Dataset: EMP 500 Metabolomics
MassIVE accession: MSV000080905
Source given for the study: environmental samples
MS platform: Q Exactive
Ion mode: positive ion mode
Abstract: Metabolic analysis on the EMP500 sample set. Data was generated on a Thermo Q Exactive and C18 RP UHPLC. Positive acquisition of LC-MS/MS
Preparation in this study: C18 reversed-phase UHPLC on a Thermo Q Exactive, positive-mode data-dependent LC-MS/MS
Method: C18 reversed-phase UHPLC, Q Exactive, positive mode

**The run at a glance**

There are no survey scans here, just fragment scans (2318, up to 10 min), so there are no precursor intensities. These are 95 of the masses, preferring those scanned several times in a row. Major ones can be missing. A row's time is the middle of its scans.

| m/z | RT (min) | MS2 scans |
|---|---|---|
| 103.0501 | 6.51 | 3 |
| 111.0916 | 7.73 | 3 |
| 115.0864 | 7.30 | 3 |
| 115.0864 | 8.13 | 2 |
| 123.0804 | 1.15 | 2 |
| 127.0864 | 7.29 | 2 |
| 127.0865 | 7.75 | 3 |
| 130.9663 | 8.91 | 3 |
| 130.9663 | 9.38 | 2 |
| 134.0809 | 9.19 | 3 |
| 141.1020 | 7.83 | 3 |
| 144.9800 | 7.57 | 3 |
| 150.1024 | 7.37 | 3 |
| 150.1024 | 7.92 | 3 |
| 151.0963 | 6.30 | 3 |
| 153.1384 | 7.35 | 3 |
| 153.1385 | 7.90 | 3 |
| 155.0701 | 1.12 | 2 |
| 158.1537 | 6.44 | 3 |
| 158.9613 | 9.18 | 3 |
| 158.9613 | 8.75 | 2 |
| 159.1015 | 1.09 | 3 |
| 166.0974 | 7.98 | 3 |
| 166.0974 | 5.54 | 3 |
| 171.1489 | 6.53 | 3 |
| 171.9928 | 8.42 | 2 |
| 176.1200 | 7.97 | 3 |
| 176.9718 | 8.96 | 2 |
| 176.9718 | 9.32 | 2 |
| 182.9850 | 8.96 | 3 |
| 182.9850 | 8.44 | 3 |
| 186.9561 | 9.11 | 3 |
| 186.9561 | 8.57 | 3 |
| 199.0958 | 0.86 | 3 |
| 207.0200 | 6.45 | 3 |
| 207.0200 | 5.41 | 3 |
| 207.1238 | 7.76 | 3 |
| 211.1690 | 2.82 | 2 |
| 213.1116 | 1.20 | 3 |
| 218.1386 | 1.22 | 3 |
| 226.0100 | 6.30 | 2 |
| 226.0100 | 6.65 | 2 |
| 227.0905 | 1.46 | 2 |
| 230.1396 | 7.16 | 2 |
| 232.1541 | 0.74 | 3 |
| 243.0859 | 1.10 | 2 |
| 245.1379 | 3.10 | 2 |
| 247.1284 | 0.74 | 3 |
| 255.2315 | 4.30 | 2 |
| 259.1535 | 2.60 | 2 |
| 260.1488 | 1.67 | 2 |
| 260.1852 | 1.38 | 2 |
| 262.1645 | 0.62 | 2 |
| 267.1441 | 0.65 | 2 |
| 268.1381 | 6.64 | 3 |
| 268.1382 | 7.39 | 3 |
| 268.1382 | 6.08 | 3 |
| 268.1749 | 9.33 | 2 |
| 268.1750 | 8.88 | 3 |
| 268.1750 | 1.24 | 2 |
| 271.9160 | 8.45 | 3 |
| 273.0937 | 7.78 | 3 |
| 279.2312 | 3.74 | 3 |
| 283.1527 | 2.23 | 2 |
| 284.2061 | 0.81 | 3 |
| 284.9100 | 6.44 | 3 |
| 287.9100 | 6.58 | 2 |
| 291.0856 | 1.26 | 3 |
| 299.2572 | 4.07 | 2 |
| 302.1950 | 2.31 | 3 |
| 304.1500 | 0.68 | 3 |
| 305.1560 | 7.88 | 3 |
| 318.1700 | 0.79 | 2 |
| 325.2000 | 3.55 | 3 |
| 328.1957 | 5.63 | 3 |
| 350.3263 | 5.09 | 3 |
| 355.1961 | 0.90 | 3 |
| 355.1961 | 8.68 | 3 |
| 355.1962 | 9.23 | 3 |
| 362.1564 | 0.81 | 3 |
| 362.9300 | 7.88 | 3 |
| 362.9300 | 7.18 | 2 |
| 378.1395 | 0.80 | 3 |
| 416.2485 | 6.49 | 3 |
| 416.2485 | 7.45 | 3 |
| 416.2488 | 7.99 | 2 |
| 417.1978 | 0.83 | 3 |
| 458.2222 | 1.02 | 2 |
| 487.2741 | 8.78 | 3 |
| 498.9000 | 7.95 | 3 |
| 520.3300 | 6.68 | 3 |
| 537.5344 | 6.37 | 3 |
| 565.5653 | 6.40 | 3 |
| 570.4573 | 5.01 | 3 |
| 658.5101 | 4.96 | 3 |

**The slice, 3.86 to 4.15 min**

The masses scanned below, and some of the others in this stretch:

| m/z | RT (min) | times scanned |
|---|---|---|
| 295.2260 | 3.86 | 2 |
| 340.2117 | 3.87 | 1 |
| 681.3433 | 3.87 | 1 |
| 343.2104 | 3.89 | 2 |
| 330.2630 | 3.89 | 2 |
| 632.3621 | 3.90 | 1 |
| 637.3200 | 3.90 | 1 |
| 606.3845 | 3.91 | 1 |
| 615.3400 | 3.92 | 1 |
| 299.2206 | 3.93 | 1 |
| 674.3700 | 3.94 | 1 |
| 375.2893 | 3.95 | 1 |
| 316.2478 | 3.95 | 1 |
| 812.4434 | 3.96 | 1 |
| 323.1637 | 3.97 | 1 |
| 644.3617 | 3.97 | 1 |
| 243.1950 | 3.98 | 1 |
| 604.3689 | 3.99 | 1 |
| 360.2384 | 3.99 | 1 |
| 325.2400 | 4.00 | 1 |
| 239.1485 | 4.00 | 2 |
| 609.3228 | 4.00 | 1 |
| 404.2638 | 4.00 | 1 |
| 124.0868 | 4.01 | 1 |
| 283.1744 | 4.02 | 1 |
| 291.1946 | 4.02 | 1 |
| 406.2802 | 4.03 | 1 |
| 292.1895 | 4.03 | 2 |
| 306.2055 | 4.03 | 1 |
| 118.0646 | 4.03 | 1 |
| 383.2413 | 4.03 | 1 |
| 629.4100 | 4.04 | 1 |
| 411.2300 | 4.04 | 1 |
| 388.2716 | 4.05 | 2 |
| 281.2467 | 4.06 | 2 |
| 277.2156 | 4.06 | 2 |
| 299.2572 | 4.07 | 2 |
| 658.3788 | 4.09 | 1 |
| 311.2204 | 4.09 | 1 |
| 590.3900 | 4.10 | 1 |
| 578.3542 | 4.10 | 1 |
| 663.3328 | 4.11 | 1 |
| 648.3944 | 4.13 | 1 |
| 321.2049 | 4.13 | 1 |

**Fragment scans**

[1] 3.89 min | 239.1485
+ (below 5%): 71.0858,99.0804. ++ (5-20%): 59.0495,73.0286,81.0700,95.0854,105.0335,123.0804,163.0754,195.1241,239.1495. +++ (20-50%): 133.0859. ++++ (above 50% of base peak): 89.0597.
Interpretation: [M+H]+ of C10H22O6; best candidate, uncertain: pentaethylene glycol, OCCOCCOCCOCCOCCO. Likely class: Organooxygen compounds.
Possible structures for C10H22O6 [M+H]+ (probability): pentaethylene glycol, OCCOCCOCCOCCOCCO 64% | something else 36%
Peaks: 59.0495 = C3H7O+ | 71.0858 = C5H11+ | 73.0286 = C3H5O2+ | 81.0700 = C6H9+ | 89.0597 = C4H9O2+ | 95.0854 = C7H11+ | 99.0804 = C6H11O+ | 105.0335 = C7H5O+ | 123.0804 = C8H11O+ | 133.0859 = C6H13O3+ | 239.1495 = C10H23O6+ precursor

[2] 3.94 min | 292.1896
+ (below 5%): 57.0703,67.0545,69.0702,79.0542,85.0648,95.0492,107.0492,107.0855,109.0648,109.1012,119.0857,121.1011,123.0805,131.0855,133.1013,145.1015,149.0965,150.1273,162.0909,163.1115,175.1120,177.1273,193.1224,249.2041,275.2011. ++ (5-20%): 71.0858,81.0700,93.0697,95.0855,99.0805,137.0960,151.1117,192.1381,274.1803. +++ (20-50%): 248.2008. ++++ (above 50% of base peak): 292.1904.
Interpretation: Tentative composition C17H26NO3+.
Peaks: 57.0703 = C4H9+ | 67.0545 = C5H7+ | 69.0702 = C5H9+ | 71.0858 = C5H11+ | 79.0542 = C6H7+ | 81.0700 = C6H9+ | 85.0648 = C5H9O+ | 93.0697 = C7H9+ | 95.0492 = C6H7O+ | 95.0855 = C7H11+ | 99.0805 = C6H11O+ | 107.0492 = C7H7O+ | 107.0855 = C8H11+ | 109.0648 = C7H9O+ | 109.1012 = C8H13+ | 119.0857 = C9H11+ | 121.1011 = C9H13+ | 123.0805 = C8H11O+ | 131.0855 = C10H11+ | 133.1013 = C10H13+ | 137.0960 = C9H13O+ | 145.1015 = C11H13+ | 149.0965 = C10H13O+ | 150.1273 = C10H16N+ | 151.1117 = C10H15O+ | 162.0909 = C10H12NO+ | 163.1115 = C11H15O+ | 175.1120 = C12H15O+ | 177.1273 = C12H17O+ | 192.1381 = C12H18NO+ | 193.1224 = C12H17O2+ loss of C5H9NO | 248.2008 = C16H26NO+ loss of CO2 | 274.1803 = C17H24NO2+ loss of H2O | 292.1904 = C17H26NO3+ precursor

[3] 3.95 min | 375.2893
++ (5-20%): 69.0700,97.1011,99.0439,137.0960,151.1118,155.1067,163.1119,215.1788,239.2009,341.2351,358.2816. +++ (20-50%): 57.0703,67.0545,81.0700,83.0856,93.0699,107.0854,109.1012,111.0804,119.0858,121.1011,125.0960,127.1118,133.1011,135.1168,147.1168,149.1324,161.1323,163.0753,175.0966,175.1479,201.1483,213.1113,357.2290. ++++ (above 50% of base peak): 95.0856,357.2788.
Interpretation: Composition C24H39O3+; not identified further.
Peaks: 57.0703 = C4H9+ | 67.0545 = C5H7+ | 69.0700 = C5H9+ | 81.0700 = C6H9+ | 83.0856 = C6H11+ | 93.0699 = C7H9+ | 95.0856 = C7H11+ | 97.1011 = C7H13+ | 99.0439 = C5H7O2+ | 107.0854 = C8H11+ | 109.1012 = C8H13+ | 111.0804 = C7H11O+ | 119.0858 = C9H11+ | 121.1011 = C9H13+ | 125.0960 = C8H13O+ | 127.1118 = C8H15O+ | 133.1011 = C10H13+ | 135.1168 = C10H15+ | 137.0960 = C9H13O+ | 147.1168 = C11H15+ | 149.1324 = C11H17+ | 151.1118 = C10H15O+ | 155.1067 = C9H15O2+ | 161.1323 = C12H17+ | 163.0753 = C10H11O2+ | 163.1119 = C11H15O+ | 175.1479 = C13H19+ | 201.1483 = C11H21O3+ | 215.1788 = C16H23+ | 239.2009 = C15H27O2+ | 357.2788 = C24H37O2+ loss of H2O

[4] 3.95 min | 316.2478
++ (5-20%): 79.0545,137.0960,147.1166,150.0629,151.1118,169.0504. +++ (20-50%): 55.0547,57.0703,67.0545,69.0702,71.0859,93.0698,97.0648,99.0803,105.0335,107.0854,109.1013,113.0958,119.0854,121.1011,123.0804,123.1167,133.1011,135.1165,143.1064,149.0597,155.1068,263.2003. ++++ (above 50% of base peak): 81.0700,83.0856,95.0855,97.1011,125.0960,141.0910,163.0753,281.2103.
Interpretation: Composition C17H34NO4+; not identified further.
Peaks: 55.0547 = C4H7+ | 57.0703 = C4H9+ | 67.0545 = C5H7+ | 69.0702 = C5H9+ | 71.0859 = C5H11+ | 79.0545 = C6H7+ | 81.0700 = C6H9+ | 83.0856 = C6H11+ | 93.0698 = C7H9+ | 95.0855 = C7H11+ | 97.0648 = C6H9O+ | 97.1011 = C7H13+ | 99.0803 = C6H11O+ | 105.0335 = C7H5O+ | 107.0854 = C8H11+ | 109.1013 = C8H13+ | 113.0958 = C7H13O+ | 119.0854 = C9H11+ | 121.1011 = C9H13+ | 123.0804 = C8H11O+ | 123.1167 = C9H15+ | 125.0960 = C8H13O+ | 133.1011 = C10H13+ | 135.1165 = C10H15+ | 137.0960 = C9H13O+ | 141.0910 = C8H13O2+ | 143.1064 = C8H15O2+ | 147.1166 = C11H15+ | 149.0597 = C9H9O2+ | 151.1118 = C10H15O+ | 155.1068 = C9H15O2+ | 163.0753 = C10H11O2+ | 263.2003 = C17H27O2+ loss of 2 H2O + NH3 | 281.2103 = C17H29O3+ loss of H2O + NH3

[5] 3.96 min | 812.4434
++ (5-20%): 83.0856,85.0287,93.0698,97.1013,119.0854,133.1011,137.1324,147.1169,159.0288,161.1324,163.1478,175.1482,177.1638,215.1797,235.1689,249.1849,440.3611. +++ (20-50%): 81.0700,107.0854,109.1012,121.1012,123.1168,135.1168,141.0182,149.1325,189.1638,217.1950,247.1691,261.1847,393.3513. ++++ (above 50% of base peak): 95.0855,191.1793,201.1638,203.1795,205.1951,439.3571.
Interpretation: C41H66NO15+; most likely C41H62O15 as [M+NH4]+. No structure assigned. Likely class: Prenol lipids.
Possible structures for C41H62O15 [M+NH4]+ (probability): Betavulgaroside IV, CC1(C)CCC2(C(=O)O)CCC3(C)C(=CCC4C5(C)CCC(OC6OC(C(=O)O)C(O)C(OC(OCC(=O)O)C(O)C(=O)O)C6O)C(C)(C)C5CCC43C)C2C1 43% | CC1C(OC2OC(C(=O)O)C(O)C(O)C2OC2OC(C(=O)O)C(O)C(O)C2O)CCC2(C)C1CCC1(C)C2CC=C2C3CC(C)(C(=O)O)CCC3(C)CCC21C 7% | something else 50%
Peaks: 81.0700 = C6H9+ | 83.0856 = C6H11+ | 85.0287 = C4H5O2+ | 93.0698 = C7H9+ | 95.0855 = C7H11+ | 97.1013 = C7H13+ | 107.0854 = C8H11+ | 109.1012 = C8H13+ | 119.0854 = C9H11+ | 121.1012 = C9H13+ | 123.1168 = C9H15+ | 133.1011 = C10H13+ | 135.1168 = C10H15+ | 137.1324 = C10H17+ | 141.0182 = C6H5O4+ | 147.1169 = C11H15+ | 149.1325 = C11H17+ | 159.0288 = C6H7O5+ | 161.1324 = C12H17+ | 163.1478 = C12H19+ | 175.1482 = C13H19+ | 177.1638 = C13H21+ | 189.1638 = C14H21+ | 191.1793 = C14H23+ | 201.1638 = C15H21+ | 203.1795 = C15H23+ | 205.1951 = C15H25+ | 215.1797 = C16H23+ | 217.1950 = C16H25+ | 235.1689 = C15H23O2+ | 247.1691 = C16H23O2+ | 249.1849 = C16H25O2+ | 261.1847 = C17H25O2+ | 393.3513 = C29H45+ | 439.3571 = C30H47O2+

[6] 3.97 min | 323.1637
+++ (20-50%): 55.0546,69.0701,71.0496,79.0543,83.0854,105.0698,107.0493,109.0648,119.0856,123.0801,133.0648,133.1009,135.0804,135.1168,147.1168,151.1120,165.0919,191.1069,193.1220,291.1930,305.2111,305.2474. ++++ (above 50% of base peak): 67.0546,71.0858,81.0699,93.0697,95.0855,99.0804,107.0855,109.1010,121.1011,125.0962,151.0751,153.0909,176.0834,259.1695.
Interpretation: Formula candidates: C21H23O3+, score 0.90. If C21H23O3+: assigned product ions: 193.1220 C12H17O2+, 191.1069 C12H15O2+, 153.0909 C9H13O2+, 151.1120 C10H15O+, 151.0751 C9H11O2+, 147.1168 C11H15+, 135.1168 C10H15+, 135.0804 C9H11O+, 133.1009 C10H13+, 133.0648 C9H9O+, 125.0962 C8H13O+, 123.0801 C8H11O+, 121.1011 C9H13+, 119.0856 C9H11+, 109.1010 C8H13+, 109.0648 C7H9O+, 107.0855 C8H11+, 107.0493 C7H7O+, 105.0698 C8H9+, 99.0804 C6H11O+, 95.0855 C7H11+, 93.0697 C7H9+, 83.0854 C6H11+, 81.0699 C6H9+, 79.0543 C6H7+, 71.0858 C5H11+, 71.0496 C4H7O+, 69.0701 C5H9+, 67.0546 C5H7+, 55.0546 C4H7+.

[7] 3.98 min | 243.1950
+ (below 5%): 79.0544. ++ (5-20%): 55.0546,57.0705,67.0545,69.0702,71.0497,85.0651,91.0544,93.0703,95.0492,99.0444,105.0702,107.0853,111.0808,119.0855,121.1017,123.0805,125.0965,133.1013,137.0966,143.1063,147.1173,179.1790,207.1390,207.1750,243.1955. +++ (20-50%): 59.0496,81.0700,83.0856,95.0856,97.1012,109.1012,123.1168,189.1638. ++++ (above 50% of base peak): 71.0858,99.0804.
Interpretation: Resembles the [M+H-H2O]+ spectrum of FA 18:1;O2 (m/z 297.2424); the precursor differs by -C4H6. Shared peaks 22, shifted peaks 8. That gives C14H27O3+. The link is tentative.
Peaks: 55.0546 = C4H7+ | 57.0705 = C4H9+ | 59.0496 = C3H7O+ | 67.0545 = C5H7+ | 69.0702 = C5H9+ | 71.0497 = C4H7O+ | 71.0858 = C5H11+ | 79.0544 = C6H7+ | 81.0700 = C6H9+ | 83.0856 = C6H11+ | 91.0544 = C7H7+ | 93.0703 = C7H9+ | 95.0492 = C6H7O+ | 95.0856 = C7H11+ | 97.1012 = C7H13+ | 99.0804 = C6H11O+ | 105.0702 = C8H9+ | 107.0853 = C8H11+ | 109.1012 = C8H13+ | 111.0808 = C7H11O+ | 119.0855 = C9H11+ | 121.1017 = C9H13+ | 123.0805 = C8H11O+ | 123.1168 = C9H15+ | 125.0965 = C8H13O+ | 133.1013 = C10H13+ | 147.1173 = C11H15+ | 189.1638 = C14H21+ loss of 3 H2O | 243.1955 = C14H27O3+ precursor

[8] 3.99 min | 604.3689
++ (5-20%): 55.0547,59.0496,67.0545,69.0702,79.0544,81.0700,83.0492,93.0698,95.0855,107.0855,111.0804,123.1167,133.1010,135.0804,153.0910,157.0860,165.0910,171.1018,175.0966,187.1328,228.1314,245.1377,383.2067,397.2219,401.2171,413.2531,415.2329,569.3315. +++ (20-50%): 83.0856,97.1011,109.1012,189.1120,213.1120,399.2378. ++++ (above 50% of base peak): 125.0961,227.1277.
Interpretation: C30H54NO11+; most likely C30H50O11 as [M+NH4]+. No structure assigned. Likely class: Glycerolipids.
Peaks: 55.0547 = C4H7+ | 59.0496 = C3H7O+ | 67.0545 = C5H7+ | 69.0702 = C5H9+ | 79.0544 = C6H7+ | 81.0700 = C6H9+ | 83.0492 = C5H7O+ | 83.0856 = C6H11+ | 93.0698 = C7H9+ | 95.0855 = C7H11+ | 97.1011 = C7H13+ | 107.0855 = C8H11+ | 109.1012 = C8H13+ | 111.0804 = C7H11O+ | 123.1167 = C9H15+ | 125.0961 = C8H13O+ | 133.1010 = C10H13+ | 135.0804 = C9H11O+ | 153.0910 = C9H13O2+ | 157.0860 = C8H13O3+ | 165.0910 = C10H13O2+ | 171.1018 = C9H15O3+ | 175.0966 = C8H15O4+ | 187.1328 = C10H19O3+ | 189.1120 = C9H17O4+ | 213.1120 = C11H17O4+ | 227.1277 = C12H19O4+ | 245.1377 = C12H21O5+ | 383.2067 = C20H31O7+ | 397.2219 = C21H33O7+ | 399.2378 = C21H35O7+ | 401.2171 = C20H33O8+ | 413.2531 = C22H37O7+ | 415.2329 = C21H35O8+ | 569.3315 = C30H49O10+ loss of H2O + NH3

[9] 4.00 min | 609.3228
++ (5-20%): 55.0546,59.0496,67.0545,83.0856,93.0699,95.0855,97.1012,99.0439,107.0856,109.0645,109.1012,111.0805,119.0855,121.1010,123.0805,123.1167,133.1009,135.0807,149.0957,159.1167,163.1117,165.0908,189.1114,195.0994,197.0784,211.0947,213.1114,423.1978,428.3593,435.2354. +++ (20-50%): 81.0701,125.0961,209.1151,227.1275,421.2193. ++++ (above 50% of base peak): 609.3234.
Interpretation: Appears at about the same time as scan 8, and together they fit one molecule, C30H50O11, as [M+NH4]+ there and [M+Na]+ here. That would make the ion C30H50NaO11+.
Peaks: 55.0546 = C4H7+ | 59.0496 = C3H7O+ | 67.0545 = C5H7+ | 81.0701 = C6H9+ | 83.0856 = C6H11+ | 93.0699 = C7H9+ | 95.0855 = C7H11+ | 97.1012 = C7H13+ | 99.0439 = C5H7O2+ | 107.0856 = C8H11+ | 109.0645 = C7H9O+ | 109.1012 = C8H13+ | 111.0805 = C7H11O+ | 119.0855 = C9H11+ | 121.1010 = C9H13+ | 123.0805 = C8H11O+ | 123.1167 = C9H15+ | 125.0961 = C8H13O+ | 133.1009 = C10H13+ | 135.0807 = C9H11O+ | 149.0957 = C10H13O+ | 159.1167 = C12H15+ | 163.1117 = C11H15O+ | 165.0908 = C10H13O2+ | 189.1114 = C9H17O4+ | 195.0994 = C9H16NaO3+ | 197.0784 = C8H14NaO4+ | 209.1151 = C10H18NaO3+ | 211.0947 = C9H16NaO4+ | 213.1114 = C11H17O4+ | 227.1275 = C12H19O4+ | 421.2193 = C21H34NaO7+ | 423.1978 = C20H32NaO8+ | 435.2354 = C22H36NaO7+ | 609.3234 = C30H50NaO11+ precursor

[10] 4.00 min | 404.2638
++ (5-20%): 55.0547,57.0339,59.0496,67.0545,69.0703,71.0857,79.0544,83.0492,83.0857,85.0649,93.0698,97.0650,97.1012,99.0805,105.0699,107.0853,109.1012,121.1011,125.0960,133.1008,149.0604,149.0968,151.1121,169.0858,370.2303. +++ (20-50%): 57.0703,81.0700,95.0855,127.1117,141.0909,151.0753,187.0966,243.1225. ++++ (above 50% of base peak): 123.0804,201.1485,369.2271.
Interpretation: C20H38NO7+; most likely C20H34O7 as [M+NH4]+. No structure assigned.
Peaks: 55.0547 = C4H7+ | 57.0339 = C3H5O+ | 57.0703 = C4H9+ | 59.0496 = C3H7O+ | 67.0545 = C5H7+ | 69.0703 = C5H9+ | 71.0857 = C5H11+ | 79.0544 = C6H7+ | 81.0700 = C6H9+ | 83.0492 = C5H7O+ | 83.0857 = C6H11+ | 85.0649 = C5H9O+ | 93.0698 = C7H9+ | 95.0855 = C7H11+ | 97.0650 = C6H9O+ | 97.1012 = C7H13+ | 99.0805 = C6H11O+ | 105.0699 = C8H9+ | 107.0853 = C8H11+ | 109.1012 = C8H13+ | 121.1011 = C9H13+ | 123.0804 = C8H11O+ | 125.0960 = C8H13O+ | 127.1117 = C8H15O+ | 133.1008 = C10H13+ | 141.0909 = C8H13O2+ | 149.0604 = C9H9O2+ | 149.0968 = C10H13O+ | 151.0753 = C9H11O2+ | 151.1121 = C10H15O+ | 169.0858 = C9H13O3+ | 187.0966 = C9H15O4+ | 201.1485 = C11H21O3+ | 243.1225 = C12H19O5+ | 369.2271 = C20H33O6+ loss of H2O + NH3

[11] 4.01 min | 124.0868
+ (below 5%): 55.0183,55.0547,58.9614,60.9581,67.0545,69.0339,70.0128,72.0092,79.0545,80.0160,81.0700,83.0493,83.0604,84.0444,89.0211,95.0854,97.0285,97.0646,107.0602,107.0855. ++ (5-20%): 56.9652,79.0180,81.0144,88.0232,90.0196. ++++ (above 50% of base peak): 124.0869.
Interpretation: Tentative composition C6H10N3+.

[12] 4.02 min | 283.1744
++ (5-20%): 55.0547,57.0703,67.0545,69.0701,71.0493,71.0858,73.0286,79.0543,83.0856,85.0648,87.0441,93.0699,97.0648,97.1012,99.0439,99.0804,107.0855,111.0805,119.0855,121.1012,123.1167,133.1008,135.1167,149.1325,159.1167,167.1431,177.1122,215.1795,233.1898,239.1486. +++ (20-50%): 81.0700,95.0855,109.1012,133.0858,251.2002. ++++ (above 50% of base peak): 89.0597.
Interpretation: Likely Hexaethylene glycol, OCCOCCOCCOCCOCCOCCO (C12H26O7, [M+H]+). A better scan would help confirm this.
Possible structures for C12H26O7 [M+H]+ (probability): Hexaethylene glycol, OCCOCCOCCOCCOCCOCCO 73% | CC(O)OCCOCCOCCOCCOCCO 3% | something else 24%
Peaks: 55.0547 = C4H7+ | 57.0703 = C4H9+ | 67.0545 = C5H7+ | 69.0701 = C5H9+ | 71.0493 = C4H7O+ | 71.0858 = C5H11+ | 73.0286 = C3H5O2+ | 79.0543 = C6H7+ | 81.0700 = C6H9+ | 83.0856 = C6H11+ | 85.0648 = C5H9O+ | 87.0441 = C4H7O2+ | 89.0597 = C4H9O2+ (*CCOCCO) | 93.0699 = C7H9+ | 95.0855 = C7H11+ | 97.0648 = C6H9O+ | 97.1012 = C7H13+ | 99.0439 = C5H7O2+ | 99.0804 = C6H11O+ | 107.0855 = C8H11+ | 109.1012 = C8H13+ | 111.0805 = C7H11O+ | 119.0855 = C9H11+ | 121.1012 = C9H13+ | 123.1167 = C9H15+ | 133.0858 = C6H13O3+ (*CCOCCOCCO) | 133.1008 = C10H13+ | 135.1167 = C10H15+ | 149.1325 = C11H17+ | 167.1431 = C11H19O+ | 177.1122 = C8H17O4+ (*CCOCCOCCOCCO) | 239.1486 = C10H23O6+ loss of C2H4O

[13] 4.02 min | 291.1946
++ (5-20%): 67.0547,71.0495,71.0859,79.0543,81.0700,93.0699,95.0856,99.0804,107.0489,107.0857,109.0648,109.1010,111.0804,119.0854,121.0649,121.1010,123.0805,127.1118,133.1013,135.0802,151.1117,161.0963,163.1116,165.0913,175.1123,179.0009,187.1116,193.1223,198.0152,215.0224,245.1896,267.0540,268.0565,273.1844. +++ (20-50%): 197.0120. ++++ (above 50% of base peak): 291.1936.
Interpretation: Composition C18H27O3+; not identified further. A better scan would help confirm this.
Peaks: 67.0547 = C5H7+ | 71.0495 = C4H7O+ | 71.0859 = C5H11+ | 79.0543 = C6H7+ | 81.0700 = C6H9+ | 93.0699 = C7H9+ | 95.0856 = C7H11+ | 99.0804 = C6H11O+ | 107.0489 = C7H7O+ | 107.0857 = C8H11+ | 109.0648 = C7H9O+ | 109.1010 = C8H13+ | 111.0804 = C7H11O+ | 119.0854 = C9H11+ | 121.0649 = C8H9O+ | 121.1010 = C9H13+ | 123.0805 = C8H11O+ | 127.1118 = C8H15O+ | 133.1013 = C10H13+ | 135.0802 = C9H11O+ | 151.1117 = C10H15O+ | 161.0963 = C11H13O+ | 163.1116 = C11H15O+ | 165.0913 = C10H13O2+ | 175.1123 = C12H15O+ | 187.1116 = C13H15O+ | 193.1223 = C12H17O2+ loss of C6H10O | 245.1896 = C17H25O+ loss of CH2O2 | 273.1844 = C18H25O2+ loss of H2O | 291.1936 = C18H27O3+ precursor

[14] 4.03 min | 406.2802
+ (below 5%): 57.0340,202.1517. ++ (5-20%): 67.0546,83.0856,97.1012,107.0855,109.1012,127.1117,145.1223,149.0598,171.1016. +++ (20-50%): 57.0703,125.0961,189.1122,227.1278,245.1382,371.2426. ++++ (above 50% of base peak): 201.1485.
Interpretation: Tentative composition C20H40NO7+.
Peaks: 57.0340 = C3H5O+ | 57.0703 = C4H9+ | 67.0546 = C5H7+ | 83.0856 = C6H11+ | 97.1012 = C7H13+ | 107.0855 = C8H11+ | 109.1012 = C8H13+ | 125.0961 = C8H13O+ | 127.1117 = C8H15O+ | 145.1223 = C8H17O2+ | 149.0598 = C9H9O2+ | 171.1016 = C9H15O3+ | 189.1122 = C9H17O4+ | 201.1485 = C11H21O3+ | 245.1382 = C12H21O5+ | 371.2426 = C20H35O6+ loss of H2O + NH3

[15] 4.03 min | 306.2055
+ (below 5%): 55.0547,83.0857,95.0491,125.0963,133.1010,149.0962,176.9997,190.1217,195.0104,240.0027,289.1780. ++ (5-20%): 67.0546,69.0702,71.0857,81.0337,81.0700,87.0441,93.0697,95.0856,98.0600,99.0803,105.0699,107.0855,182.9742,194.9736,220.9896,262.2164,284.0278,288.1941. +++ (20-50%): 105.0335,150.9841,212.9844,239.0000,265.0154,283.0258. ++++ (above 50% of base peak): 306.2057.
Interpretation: Tentative composition C18H28NO3+.

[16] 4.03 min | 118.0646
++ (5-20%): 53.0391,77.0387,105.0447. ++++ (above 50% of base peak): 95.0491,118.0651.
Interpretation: Tentative composition C8H8N+.

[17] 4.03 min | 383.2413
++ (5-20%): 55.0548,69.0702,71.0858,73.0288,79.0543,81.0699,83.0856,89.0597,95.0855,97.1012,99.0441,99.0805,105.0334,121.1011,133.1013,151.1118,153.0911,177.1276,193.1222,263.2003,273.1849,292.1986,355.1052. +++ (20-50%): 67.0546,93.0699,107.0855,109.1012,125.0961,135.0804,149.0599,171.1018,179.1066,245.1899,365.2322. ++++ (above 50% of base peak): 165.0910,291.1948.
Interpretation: Tentative composition C21H35O6+. A better scan would help confirm this.
Peaks: 55.0548 = C4H7+ | 67.0546 = C5H7+ | 69.0702 = C5H9+ | 71.0858 = C5H11+ | 73.0288 = C3H5O2+ | 79.0543 = C6H7+ | 81.0699 = C6H9+ | 83.0856 = C6H11+ | 93.0699 = C7H9+ | 95.0855 = C7H11+ | 97.1012 = C7H13+ | 99.0441 = C5H7O2+ | 99.0805 = C6H11O+ | 105.0334 = C7H5O+ | 107.0855 = C8H11+ | 109.1012 = C8H13+ | 121.1011 = C9H13+ | 125.0961 = C8H13O+ | 133.1013 = C10H13+ | 135.0804 = C9H11O+ | 149.0599 = C9H9O2+ | 151.1118 = C10H15O+ | 153.0911 = C9H13O2+ | 165.0910 = C10H13O2+ | 171.1018 = C9H15O3+ | 177.1276 = C12H17O+ | 179.1066 = C11H15O2+ | 193.1222 = C12H17O2+ | 245.1899 = C17H25O+ | 263.2003 = C17H27O2+ | 273.1849 = C18H25O2+ | 291.1948 = C18H27O3+ loss of C3H8O3 | 365.2322 = C21H33O5+ loss of H2O

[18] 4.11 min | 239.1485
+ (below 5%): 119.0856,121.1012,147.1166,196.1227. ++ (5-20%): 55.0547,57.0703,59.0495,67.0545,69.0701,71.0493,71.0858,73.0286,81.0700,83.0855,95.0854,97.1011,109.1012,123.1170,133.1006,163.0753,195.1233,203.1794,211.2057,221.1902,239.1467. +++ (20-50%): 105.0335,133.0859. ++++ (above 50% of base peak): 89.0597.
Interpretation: [M+H]+ of C10H22O6; a weak lead is pentaethylene glycol, OCCOCCOCCOCCOCCO or something close to it.
Possible structures for C10H22O6 [M+H]+ (probability): pentaethylene glycol, OCCOCCOCCOCCOCCO 43% | something else 57%
Peaks: 55.0547 = C4H7+ | 57.0703 = C4H9+ | 59.0495 = C3H7O+ | 67.0545 = C5H7+ | 69.0701 = C5H9+ | 71.0493 = C4H7O+ | 71.0858 = C5H11+ | 73.0286 = C3H5O2+ | 81.0700 = C6H9+ | 83.0855 = C6H11+ | 89.0597 = C4H9O2+ | 95.0854 = C7H11+ | 97.1011 = C7H13+ | 105.0335 = C7H5O+ | 109.1012 = C8H13+ | 119.0856 = C9H11+ | 121.1012 = C9H13+ | 123.1170 = C9H15+ | 133.0859 = C6H13O3+ | 195.1233 = C8H19O5+ loss of C2H4O | 239.1467 = C10H23O6+ precursor

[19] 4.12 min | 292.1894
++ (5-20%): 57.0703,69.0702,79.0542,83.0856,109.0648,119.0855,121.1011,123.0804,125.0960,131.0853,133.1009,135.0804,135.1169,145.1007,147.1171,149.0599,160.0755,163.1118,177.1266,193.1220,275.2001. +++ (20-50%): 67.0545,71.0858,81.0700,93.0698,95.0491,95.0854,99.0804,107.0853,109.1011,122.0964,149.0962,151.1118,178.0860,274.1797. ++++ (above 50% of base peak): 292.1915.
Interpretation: Tentative composition C17H26NO3+.
Peaks: 57.0703 = C4H9+ | 67.0545 = C5H7+ | 69.0702 = C5H9+ | 71.0858 = C5H11+ | 79.0542 = C6H7+ | 81.0700 = C6H9+ | 83.0856 = C6H11+ | 93.0698 = C7H9+ | 95.0491 = C6H7O+ | 95.0854 = C7H11+ | 99.0804 = C6H11O+ | 107.0853 = C8H11+ | 109.0648 = C7H9O+ | 109.1011 = C8H13+ | 119.0855 = C9H11+ | 121.1011 = C9H13+ | 122.0964 = C8H12N+ | 123.0804 = C8H11O+ | 125.0960 = C8H13O+ | 131.0853 = C10H11+ | 133.1009 = C10H13+ | 135.0804 = C9H11O+ | 135.1169 = C10H15+ | 145.1007 = C11H13+ | 147.1171 = C11H15+ | 149.0599 = C9H9O2+ | 149.0962 = C10H13O+ | 151.1118 = C10H15O+ | 160.0755 = C10H10NO+ | 163.1118 = C11H15O+ | 177.1266 = C12H17O+ | 178.0860 = C10H12NO2+ | 193.1220 = C12H17O2+ loss of C5H9NO | 274.1797 = C17H24NO2+ loss of H2O | 292.1915 = C17H26NO3+ precursor

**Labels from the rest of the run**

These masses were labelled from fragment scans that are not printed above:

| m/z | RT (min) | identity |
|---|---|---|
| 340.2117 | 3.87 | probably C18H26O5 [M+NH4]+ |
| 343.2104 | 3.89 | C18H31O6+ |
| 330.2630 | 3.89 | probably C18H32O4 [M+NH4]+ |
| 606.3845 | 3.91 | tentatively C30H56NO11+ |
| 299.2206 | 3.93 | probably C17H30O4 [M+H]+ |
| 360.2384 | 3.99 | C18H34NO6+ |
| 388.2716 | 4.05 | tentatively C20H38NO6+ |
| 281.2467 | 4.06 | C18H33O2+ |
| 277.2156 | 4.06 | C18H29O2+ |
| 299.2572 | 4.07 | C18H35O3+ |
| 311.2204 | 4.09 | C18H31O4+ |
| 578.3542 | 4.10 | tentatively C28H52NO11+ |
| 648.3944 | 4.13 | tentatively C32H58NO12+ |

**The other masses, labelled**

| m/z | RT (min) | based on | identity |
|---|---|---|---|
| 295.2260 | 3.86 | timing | probably [M+H-H2O]+ of the molecule that gives 330.2630 (C18H32O4) |
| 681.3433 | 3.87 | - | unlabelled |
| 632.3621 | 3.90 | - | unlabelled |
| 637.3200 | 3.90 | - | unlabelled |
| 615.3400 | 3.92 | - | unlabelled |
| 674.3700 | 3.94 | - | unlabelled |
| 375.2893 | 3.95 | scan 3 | C24H39O3+ |
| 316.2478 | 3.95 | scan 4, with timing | probably [M+NH4]+ of the molecule that gives 299.2206 (C17H30O4) |
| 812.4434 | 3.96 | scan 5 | probably C41H62O15 [M+NH4]+ |
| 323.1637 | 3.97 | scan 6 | unlabelled |
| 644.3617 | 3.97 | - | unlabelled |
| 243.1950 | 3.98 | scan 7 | C14H27O3+ |
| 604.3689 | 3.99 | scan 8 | probably C30H50O11 [M+NH4]+ |
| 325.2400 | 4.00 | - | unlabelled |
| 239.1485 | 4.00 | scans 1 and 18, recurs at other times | tentatively pentaethylene glycol, C10H22O6 [M+H]+, usually a lab contaminant (perhaps background, or a peak's tail) |
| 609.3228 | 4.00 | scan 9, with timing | probably [M+Na]+ of the molecule that gives 604.3689 (C30H50O11) |
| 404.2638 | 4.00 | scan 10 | probably C20H34O7 [M+NH4]+ |
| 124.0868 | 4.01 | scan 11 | tentatively C6H10N3+ |
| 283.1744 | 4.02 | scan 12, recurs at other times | likely Hexaethylene glycol, C12H26O7 [M+H]+, usually a lab contaminant (perhaps background, or a peak's tail) |
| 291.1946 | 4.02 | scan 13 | probably C18H27O3+ |
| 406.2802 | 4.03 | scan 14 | tentatively C20H40NO7+ |
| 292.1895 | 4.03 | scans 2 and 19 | tentatively C17H26NO3+ |
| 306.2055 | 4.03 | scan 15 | tentatively C18H28NO3+ |
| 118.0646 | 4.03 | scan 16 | tentatively C8H8N+ |
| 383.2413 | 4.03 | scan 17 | tentatively C21H35O6+ |
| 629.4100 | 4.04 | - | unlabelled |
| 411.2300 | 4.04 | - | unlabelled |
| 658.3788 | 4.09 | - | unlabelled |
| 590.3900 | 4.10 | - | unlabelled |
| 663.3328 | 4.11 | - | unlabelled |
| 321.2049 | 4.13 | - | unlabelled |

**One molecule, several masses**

- At 3.89 min, 2 masses probably come from one molecule, C18H32O4: 330.2630 [M+NH4]+ and 295.2260 [M+H-H2O]+.
- At 3.93 min, 2 masses probably come from one molecule, C17H30O4: 299.2206 [M+H]+ and 316.2478 [M+NH4]+.
- At 3.99 min, 2 masses probably come from one molecule, C30H50O11: 604.3689 [M+NH4]+ and 609.3228 [M+Na]+.